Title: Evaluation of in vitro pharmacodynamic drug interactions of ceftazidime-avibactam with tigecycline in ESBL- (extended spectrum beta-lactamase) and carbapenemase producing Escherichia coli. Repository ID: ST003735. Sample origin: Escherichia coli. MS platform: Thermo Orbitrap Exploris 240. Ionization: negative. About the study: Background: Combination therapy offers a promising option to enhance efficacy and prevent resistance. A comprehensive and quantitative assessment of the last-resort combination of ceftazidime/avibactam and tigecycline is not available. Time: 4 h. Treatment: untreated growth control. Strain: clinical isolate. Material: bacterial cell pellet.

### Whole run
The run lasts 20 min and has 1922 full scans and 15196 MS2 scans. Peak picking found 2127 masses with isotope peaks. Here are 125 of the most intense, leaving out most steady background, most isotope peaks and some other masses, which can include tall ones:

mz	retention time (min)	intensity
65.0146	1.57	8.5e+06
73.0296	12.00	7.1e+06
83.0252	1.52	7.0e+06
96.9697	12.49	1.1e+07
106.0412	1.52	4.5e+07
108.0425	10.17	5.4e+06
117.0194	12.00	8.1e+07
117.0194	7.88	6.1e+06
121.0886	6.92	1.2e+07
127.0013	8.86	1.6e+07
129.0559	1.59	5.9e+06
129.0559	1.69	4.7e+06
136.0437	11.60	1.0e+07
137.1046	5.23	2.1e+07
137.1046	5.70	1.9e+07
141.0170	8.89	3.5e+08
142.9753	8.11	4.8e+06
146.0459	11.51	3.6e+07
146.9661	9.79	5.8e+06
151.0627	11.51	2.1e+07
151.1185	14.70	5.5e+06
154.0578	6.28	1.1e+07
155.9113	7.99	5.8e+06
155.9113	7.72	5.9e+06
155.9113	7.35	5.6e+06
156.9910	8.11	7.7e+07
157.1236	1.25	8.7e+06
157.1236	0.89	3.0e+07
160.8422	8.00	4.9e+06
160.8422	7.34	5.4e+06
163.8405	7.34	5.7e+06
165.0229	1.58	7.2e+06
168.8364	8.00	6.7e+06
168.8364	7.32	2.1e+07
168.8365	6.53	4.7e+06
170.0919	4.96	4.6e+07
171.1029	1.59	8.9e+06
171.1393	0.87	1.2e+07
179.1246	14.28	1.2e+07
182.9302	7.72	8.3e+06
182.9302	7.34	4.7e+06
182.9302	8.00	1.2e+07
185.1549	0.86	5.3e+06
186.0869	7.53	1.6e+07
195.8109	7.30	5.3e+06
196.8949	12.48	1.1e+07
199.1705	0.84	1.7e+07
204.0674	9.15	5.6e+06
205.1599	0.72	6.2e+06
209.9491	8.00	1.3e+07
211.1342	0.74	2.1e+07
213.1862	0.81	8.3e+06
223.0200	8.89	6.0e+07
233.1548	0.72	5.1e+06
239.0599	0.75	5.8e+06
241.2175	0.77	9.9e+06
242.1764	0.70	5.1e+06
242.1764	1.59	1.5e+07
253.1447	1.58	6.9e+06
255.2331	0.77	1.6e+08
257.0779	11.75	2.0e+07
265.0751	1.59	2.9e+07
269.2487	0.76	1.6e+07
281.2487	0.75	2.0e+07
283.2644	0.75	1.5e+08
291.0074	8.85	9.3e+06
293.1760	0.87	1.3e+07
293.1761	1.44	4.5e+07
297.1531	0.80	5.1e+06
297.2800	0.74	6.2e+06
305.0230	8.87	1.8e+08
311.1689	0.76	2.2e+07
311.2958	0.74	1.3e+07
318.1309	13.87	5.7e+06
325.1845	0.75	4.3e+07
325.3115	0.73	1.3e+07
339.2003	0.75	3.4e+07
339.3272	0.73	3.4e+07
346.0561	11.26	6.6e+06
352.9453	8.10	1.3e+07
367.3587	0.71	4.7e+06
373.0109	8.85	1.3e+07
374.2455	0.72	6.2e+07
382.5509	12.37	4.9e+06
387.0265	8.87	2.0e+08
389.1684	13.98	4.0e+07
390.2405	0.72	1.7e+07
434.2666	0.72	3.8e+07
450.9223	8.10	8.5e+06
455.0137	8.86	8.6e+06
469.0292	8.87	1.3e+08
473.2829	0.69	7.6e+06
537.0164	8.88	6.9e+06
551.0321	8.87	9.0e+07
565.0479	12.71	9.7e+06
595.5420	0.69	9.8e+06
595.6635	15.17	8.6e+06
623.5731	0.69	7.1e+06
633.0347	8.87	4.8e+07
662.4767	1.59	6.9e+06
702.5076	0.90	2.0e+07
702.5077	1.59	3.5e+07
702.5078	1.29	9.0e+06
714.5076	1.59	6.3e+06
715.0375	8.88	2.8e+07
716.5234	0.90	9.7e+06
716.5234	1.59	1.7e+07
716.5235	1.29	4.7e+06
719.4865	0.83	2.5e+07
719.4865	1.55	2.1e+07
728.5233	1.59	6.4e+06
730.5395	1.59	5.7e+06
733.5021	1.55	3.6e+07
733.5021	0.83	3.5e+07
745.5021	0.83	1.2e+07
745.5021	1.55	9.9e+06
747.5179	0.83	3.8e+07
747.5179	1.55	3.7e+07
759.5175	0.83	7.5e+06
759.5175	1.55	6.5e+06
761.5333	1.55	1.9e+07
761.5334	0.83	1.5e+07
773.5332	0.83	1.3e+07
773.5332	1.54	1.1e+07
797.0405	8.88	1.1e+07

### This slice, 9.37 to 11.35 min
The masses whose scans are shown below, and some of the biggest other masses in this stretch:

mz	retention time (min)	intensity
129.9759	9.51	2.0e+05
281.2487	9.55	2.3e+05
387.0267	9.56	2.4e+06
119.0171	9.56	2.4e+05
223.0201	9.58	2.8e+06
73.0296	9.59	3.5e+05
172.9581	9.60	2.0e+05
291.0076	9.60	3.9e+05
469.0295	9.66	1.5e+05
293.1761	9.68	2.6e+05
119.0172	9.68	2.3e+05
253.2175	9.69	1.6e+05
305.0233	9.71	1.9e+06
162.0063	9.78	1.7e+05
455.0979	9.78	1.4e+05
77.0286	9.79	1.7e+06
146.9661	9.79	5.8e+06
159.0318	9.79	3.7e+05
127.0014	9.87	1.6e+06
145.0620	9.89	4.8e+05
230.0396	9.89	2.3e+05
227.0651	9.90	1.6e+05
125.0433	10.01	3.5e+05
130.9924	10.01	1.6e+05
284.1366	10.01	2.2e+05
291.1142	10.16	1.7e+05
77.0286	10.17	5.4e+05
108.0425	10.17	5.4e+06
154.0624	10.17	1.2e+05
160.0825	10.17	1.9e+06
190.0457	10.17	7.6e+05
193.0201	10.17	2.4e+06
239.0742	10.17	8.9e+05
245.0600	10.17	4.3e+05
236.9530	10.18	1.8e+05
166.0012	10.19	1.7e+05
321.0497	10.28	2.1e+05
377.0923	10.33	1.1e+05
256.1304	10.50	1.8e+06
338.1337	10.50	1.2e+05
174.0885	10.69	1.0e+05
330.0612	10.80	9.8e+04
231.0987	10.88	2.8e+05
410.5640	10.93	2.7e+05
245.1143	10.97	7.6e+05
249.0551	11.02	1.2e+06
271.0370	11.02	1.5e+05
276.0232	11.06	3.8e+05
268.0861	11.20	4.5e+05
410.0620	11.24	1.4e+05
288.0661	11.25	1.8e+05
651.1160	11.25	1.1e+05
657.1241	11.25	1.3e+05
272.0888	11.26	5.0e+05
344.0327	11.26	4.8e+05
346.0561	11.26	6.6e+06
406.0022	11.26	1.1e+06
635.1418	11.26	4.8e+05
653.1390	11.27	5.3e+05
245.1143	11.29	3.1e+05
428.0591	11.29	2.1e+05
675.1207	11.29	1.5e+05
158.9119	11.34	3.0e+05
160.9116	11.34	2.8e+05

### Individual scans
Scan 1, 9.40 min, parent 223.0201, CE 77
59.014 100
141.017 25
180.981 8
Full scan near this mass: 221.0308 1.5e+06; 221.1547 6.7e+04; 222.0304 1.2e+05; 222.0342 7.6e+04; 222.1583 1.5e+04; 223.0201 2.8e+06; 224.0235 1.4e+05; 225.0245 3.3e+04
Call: Probably not a sample metabolite as such: salt cluster ion, C6H9O6Na2-. Confidence 0.97.

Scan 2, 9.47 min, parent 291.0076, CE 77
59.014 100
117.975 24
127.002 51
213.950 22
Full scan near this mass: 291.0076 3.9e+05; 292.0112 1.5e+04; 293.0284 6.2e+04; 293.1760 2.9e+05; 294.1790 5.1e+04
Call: Tentative composition C7H14Cl2N2O4P-.

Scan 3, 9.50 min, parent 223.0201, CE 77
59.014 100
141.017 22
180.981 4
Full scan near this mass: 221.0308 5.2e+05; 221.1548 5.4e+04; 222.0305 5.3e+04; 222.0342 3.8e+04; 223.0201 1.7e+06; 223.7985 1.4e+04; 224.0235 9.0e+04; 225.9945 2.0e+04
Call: Probably not a sample metabolite as such: salt cluster ion, C6H9O6Na2-. Confidence 0.97.

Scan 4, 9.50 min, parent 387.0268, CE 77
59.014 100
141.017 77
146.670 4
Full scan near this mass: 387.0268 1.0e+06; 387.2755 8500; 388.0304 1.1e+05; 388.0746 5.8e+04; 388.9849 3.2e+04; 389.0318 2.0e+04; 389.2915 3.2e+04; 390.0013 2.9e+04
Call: Probably not a sample metabolite as such: salt cluster ion, C10H15O10Na4-. A better scan would help confirm this. Confidence 0.80.

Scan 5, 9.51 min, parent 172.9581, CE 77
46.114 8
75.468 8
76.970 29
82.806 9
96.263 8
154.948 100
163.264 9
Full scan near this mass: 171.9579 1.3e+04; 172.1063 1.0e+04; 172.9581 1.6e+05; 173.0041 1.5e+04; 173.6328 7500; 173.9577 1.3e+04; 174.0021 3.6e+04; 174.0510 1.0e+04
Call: Neutral losses: H2O to 154.948. Tentative composition C2H5O5S2-. A better scan would help confirm this. Confidence 0.84.

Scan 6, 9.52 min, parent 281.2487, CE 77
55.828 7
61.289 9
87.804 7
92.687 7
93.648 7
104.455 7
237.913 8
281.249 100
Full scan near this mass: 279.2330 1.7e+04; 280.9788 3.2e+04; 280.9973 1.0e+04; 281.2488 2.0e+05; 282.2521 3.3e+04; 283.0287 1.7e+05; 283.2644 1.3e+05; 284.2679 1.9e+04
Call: Ion formula C18H33O2-; adduct and structure open. A better scan would help confirm this.

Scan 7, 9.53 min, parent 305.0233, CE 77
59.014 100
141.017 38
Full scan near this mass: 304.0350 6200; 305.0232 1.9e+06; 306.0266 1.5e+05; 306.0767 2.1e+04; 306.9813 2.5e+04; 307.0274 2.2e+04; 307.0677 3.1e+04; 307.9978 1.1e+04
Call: Probably not a sample metabolite as such: salt cluster ion, C8H12O8Na3-. A better scan would help confirm this. Confidence 0.95.

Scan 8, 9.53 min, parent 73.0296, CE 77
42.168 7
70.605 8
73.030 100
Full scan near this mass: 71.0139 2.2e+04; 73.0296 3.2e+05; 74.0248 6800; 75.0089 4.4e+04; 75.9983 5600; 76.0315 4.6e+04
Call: Tentative composition C3H5O2-. A better scan would help confirm this.

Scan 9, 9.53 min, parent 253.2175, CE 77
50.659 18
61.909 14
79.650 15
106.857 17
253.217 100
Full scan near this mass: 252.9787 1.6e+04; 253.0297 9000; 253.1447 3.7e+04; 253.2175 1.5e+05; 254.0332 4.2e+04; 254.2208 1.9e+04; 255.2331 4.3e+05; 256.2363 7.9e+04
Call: Ion formula C16H29O2-; adduct and structure open. A better scan would help confirm this.

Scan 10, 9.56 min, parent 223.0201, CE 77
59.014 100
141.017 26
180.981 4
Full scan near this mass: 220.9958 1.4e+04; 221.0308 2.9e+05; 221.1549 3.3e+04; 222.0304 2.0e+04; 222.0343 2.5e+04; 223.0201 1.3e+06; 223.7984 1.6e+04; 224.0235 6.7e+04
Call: Probably not a sample metabolite as such: salt cluster ion, C6H9O6Na2-. Confidence 0.97.

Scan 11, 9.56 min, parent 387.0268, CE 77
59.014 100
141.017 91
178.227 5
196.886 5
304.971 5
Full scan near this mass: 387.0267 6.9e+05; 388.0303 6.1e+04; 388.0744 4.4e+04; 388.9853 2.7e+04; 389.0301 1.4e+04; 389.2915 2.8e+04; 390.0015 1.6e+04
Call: Probably not a sample metabolite as such: salt cluster ion, C10H15O10Na4-. A better scan would help confirm this. Confidence 0.82.

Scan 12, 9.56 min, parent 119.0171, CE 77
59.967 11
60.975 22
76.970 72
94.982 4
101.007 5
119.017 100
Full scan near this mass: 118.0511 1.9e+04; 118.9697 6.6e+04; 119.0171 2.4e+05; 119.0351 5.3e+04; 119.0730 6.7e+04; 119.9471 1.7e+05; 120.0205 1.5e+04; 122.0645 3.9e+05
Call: Neutral losses: C3H6 to 76.970. Fragments: 101.007 C4H5OS-, 76.970 CHO2S-, 60.975 CHOS-. Tentative composition C4H7O2S-. Confidence 0.51.

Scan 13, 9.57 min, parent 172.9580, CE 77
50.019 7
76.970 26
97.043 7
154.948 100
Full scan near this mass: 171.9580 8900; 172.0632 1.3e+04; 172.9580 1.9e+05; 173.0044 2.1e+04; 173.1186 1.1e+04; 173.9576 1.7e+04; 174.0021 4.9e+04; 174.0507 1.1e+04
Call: Reads as inorganic or metal-containing ion. Confidence 0.65.

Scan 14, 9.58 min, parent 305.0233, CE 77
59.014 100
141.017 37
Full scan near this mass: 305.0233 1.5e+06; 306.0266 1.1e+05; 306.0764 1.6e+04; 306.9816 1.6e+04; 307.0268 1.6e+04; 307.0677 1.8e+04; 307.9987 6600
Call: Probably not a sample metabolite as such: salt cluster ion, C8H12O8Na3-. A better scan would help confirm this. Confidence 0.95.

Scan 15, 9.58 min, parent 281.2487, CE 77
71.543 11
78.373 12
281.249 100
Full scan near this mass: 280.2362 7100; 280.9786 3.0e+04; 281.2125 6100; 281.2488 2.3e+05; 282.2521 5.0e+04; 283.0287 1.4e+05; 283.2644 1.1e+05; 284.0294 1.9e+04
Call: Ion formula C18H33O2-; adduct and structure open. A better scan would help confirm this.

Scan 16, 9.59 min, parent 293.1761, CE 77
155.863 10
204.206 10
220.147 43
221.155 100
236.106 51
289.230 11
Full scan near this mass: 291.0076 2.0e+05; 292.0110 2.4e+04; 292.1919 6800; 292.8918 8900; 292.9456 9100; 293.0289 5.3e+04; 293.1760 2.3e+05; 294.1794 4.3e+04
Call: Tentative formulas, best first: C17H25O4-, score 0.89.

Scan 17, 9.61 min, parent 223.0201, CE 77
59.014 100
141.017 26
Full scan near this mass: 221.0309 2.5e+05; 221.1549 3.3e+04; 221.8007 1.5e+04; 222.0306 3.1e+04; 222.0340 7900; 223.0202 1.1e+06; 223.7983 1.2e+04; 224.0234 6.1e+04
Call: Probably not a sample metabolite as such: salt cluster ion, C6H9O6Na2-. Confidence 0.97.

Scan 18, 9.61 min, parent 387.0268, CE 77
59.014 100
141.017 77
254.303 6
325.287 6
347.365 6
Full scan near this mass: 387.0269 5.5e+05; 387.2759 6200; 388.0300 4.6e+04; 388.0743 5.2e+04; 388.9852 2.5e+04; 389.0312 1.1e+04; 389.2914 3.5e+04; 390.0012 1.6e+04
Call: Probably not a sample metabolite as such: salt cluster ion, C10H15O10Na4-. Confidence 0.84.

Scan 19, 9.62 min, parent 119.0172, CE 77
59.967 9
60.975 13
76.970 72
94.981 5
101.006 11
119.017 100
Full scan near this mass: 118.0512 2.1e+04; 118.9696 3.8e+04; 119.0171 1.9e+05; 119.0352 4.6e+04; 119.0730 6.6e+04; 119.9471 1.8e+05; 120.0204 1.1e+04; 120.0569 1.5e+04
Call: Neutral losses: H2O to 101.006, C3H6 to 76.970. Fragment formulas: 101.006 C4H5OS-, 76.970 CHO2S-, 60.975 CHOS-. Tentative composition C4H7O2S-. Confidence 0.51.

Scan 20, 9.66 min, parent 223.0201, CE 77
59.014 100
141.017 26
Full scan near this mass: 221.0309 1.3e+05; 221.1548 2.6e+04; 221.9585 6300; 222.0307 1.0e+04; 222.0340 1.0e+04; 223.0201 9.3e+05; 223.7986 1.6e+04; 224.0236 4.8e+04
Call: Probably not a sample metabolite as such: salt cluster ion, C6H9O6Na2-. A better scan would help confirm this. Confidence 0.95.

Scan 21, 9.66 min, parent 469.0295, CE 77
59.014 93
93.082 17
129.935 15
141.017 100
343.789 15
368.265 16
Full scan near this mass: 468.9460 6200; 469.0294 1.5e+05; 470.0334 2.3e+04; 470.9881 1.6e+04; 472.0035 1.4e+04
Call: Probably not a sample metabolite as such: salt cluster ion, C12H18O12Na5-. A better scan would help confirm this. Confidence 0.90.

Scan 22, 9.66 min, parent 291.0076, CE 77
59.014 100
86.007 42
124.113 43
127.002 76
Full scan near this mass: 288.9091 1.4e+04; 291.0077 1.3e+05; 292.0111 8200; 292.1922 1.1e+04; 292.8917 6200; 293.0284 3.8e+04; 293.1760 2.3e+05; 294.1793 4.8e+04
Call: Tentative composition C7H14Cl2N2O4P-. Some main peaks are unassigned, so the spectrum may be mixed.

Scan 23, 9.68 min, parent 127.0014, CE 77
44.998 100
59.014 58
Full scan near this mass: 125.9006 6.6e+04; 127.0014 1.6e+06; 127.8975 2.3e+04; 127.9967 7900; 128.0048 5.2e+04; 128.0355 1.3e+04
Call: Probably not a sample metabolite as such: salt cluster ion, C3H4O4Na-. A better scan would help confirm this. Confidence 0.95.

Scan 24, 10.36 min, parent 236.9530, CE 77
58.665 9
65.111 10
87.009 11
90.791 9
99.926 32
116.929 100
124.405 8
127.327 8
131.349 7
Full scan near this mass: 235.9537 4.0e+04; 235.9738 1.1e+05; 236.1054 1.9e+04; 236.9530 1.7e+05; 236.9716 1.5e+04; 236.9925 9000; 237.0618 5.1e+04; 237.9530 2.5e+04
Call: Reads as inorganic or metal-containing ion. A better scan would help confirm this. Confidence 0.78.

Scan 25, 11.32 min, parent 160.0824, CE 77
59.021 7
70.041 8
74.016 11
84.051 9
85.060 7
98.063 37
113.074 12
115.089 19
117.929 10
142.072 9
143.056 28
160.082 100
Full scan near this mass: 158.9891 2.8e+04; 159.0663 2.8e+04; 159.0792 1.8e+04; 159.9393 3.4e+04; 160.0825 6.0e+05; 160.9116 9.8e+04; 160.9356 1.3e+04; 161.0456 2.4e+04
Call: Neutral losses: NH3 to 143.056, H2O to 142.072.

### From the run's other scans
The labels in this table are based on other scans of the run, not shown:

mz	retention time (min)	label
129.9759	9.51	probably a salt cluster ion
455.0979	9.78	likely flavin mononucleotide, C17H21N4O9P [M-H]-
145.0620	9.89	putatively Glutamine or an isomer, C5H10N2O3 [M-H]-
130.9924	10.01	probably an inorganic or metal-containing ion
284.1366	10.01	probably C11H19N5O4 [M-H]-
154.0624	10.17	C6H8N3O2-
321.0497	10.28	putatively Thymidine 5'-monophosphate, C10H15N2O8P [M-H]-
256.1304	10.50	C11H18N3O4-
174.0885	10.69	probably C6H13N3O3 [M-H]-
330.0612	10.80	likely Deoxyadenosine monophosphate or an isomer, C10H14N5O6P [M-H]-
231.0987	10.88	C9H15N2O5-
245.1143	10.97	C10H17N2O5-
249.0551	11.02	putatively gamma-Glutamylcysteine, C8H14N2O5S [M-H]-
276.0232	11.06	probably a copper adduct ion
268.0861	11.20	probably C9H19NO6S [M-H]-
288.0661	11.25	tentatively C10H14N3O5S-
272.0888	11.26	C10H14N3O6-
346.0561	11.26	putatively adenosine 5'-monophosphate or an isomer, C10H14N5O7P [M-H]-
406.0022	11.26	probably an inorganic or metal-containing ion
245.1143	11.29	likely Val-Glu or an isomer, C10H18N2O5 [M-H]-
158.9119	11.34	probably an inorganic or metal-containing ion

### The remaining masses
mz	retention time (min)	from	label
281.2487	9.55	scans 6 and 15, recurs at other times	probably C18H33O2- (perhaps background, or a peak's tail)
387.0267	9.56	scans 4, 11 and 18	probably a salt cluster ion
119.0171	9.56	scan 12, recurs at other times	tentatively C4H7O2S- (perhaps background, or a peak's tail)
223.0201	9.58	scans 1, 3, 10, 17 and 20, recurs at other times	probably a salt cluster ion (perhaps background, or a peak's tail)
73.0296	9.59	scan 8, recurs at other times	tentatively C3H5O2- (perhaps background, or a peak's tail)
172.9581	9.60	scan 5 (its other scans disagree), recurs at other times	tentatively C2H5O5S2- (perhaps background, or a peak's tail)
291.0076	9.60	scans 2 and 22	tentatively C7H14Cl2N2O4P-
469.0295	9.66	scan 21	probably a salt cluster ion
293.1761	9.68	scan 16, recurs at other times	unknown (perhaps background, or a peak's tail)
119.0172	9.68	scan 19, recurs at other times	tentatively C4H7O2S- (perhaps background, or a peak's tail)
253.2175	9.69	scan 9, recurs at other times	probably C16H29O2- (perhaps background, or a peak's tail)
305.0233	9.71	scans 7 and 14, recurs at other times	probably a salt cluster ion (perhaps background, or a peak's tail)
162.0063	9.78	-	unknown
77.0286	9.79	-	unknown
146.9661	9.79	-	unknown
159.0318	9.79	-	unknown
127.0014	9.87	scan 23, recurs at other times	probably a salt cluster ion (perhaps background, or a peak's tail)
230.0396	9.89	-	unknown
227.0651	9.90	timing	probably [M-H+CH3COONa]- of the molecule that gives 145.0620 (putatively Glutamine or an isomer)
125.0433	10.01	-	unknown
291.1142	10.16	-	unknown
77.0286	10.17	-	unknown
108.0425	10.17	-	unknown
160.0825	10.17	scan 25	unknown
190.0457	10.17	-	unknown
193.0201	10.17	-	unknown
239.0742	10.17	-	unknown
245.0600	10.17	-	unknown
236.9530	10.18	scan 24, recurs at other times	probably an inorganic or metal-containing ion (perhaps background, or a peak's tail)
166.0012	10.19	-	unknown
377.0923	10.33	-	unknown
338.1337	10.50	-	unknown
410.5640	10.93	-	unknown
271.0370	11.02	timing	probably [M+Na-2H]- of the molecule that gives 249.0551 (putatively gamma-Glutamylcysteine)
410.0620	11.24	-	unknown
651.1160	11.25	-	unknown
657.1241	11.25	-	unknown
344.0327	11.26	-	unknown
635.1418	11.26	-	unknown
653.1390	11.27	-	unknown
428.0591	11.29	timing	probably [M-H+CH3COONa]- of the molecule that gives 346.0561 (putatively adenosine 5'-monophosphate or an isomer)
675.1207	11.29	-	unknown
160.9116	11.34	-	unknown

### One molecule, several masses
- At 9.89 min, 2 masses probably come from one molecule, putatively Glutamine or an isomer (C5H10N2O3): 145.0620 [M-H]- and 227.0651 [M-H+CH3COONa]-.
- At 11.02 min, 2 masses probably come from one molecule, putatively gamma-Glutamylcysteine (C8H14N2O5S): 249.0551 [M-H]- and 271.0370 [M+Na-2H]-.
- At 11.26 min, 2 masses probably come from one molecule, putatively adenosine 5'-monophosphate or an isomer (C10H14N5O7P): 346.0561 [M-H]- and 428.0591 [M-H+CH3COONa]-.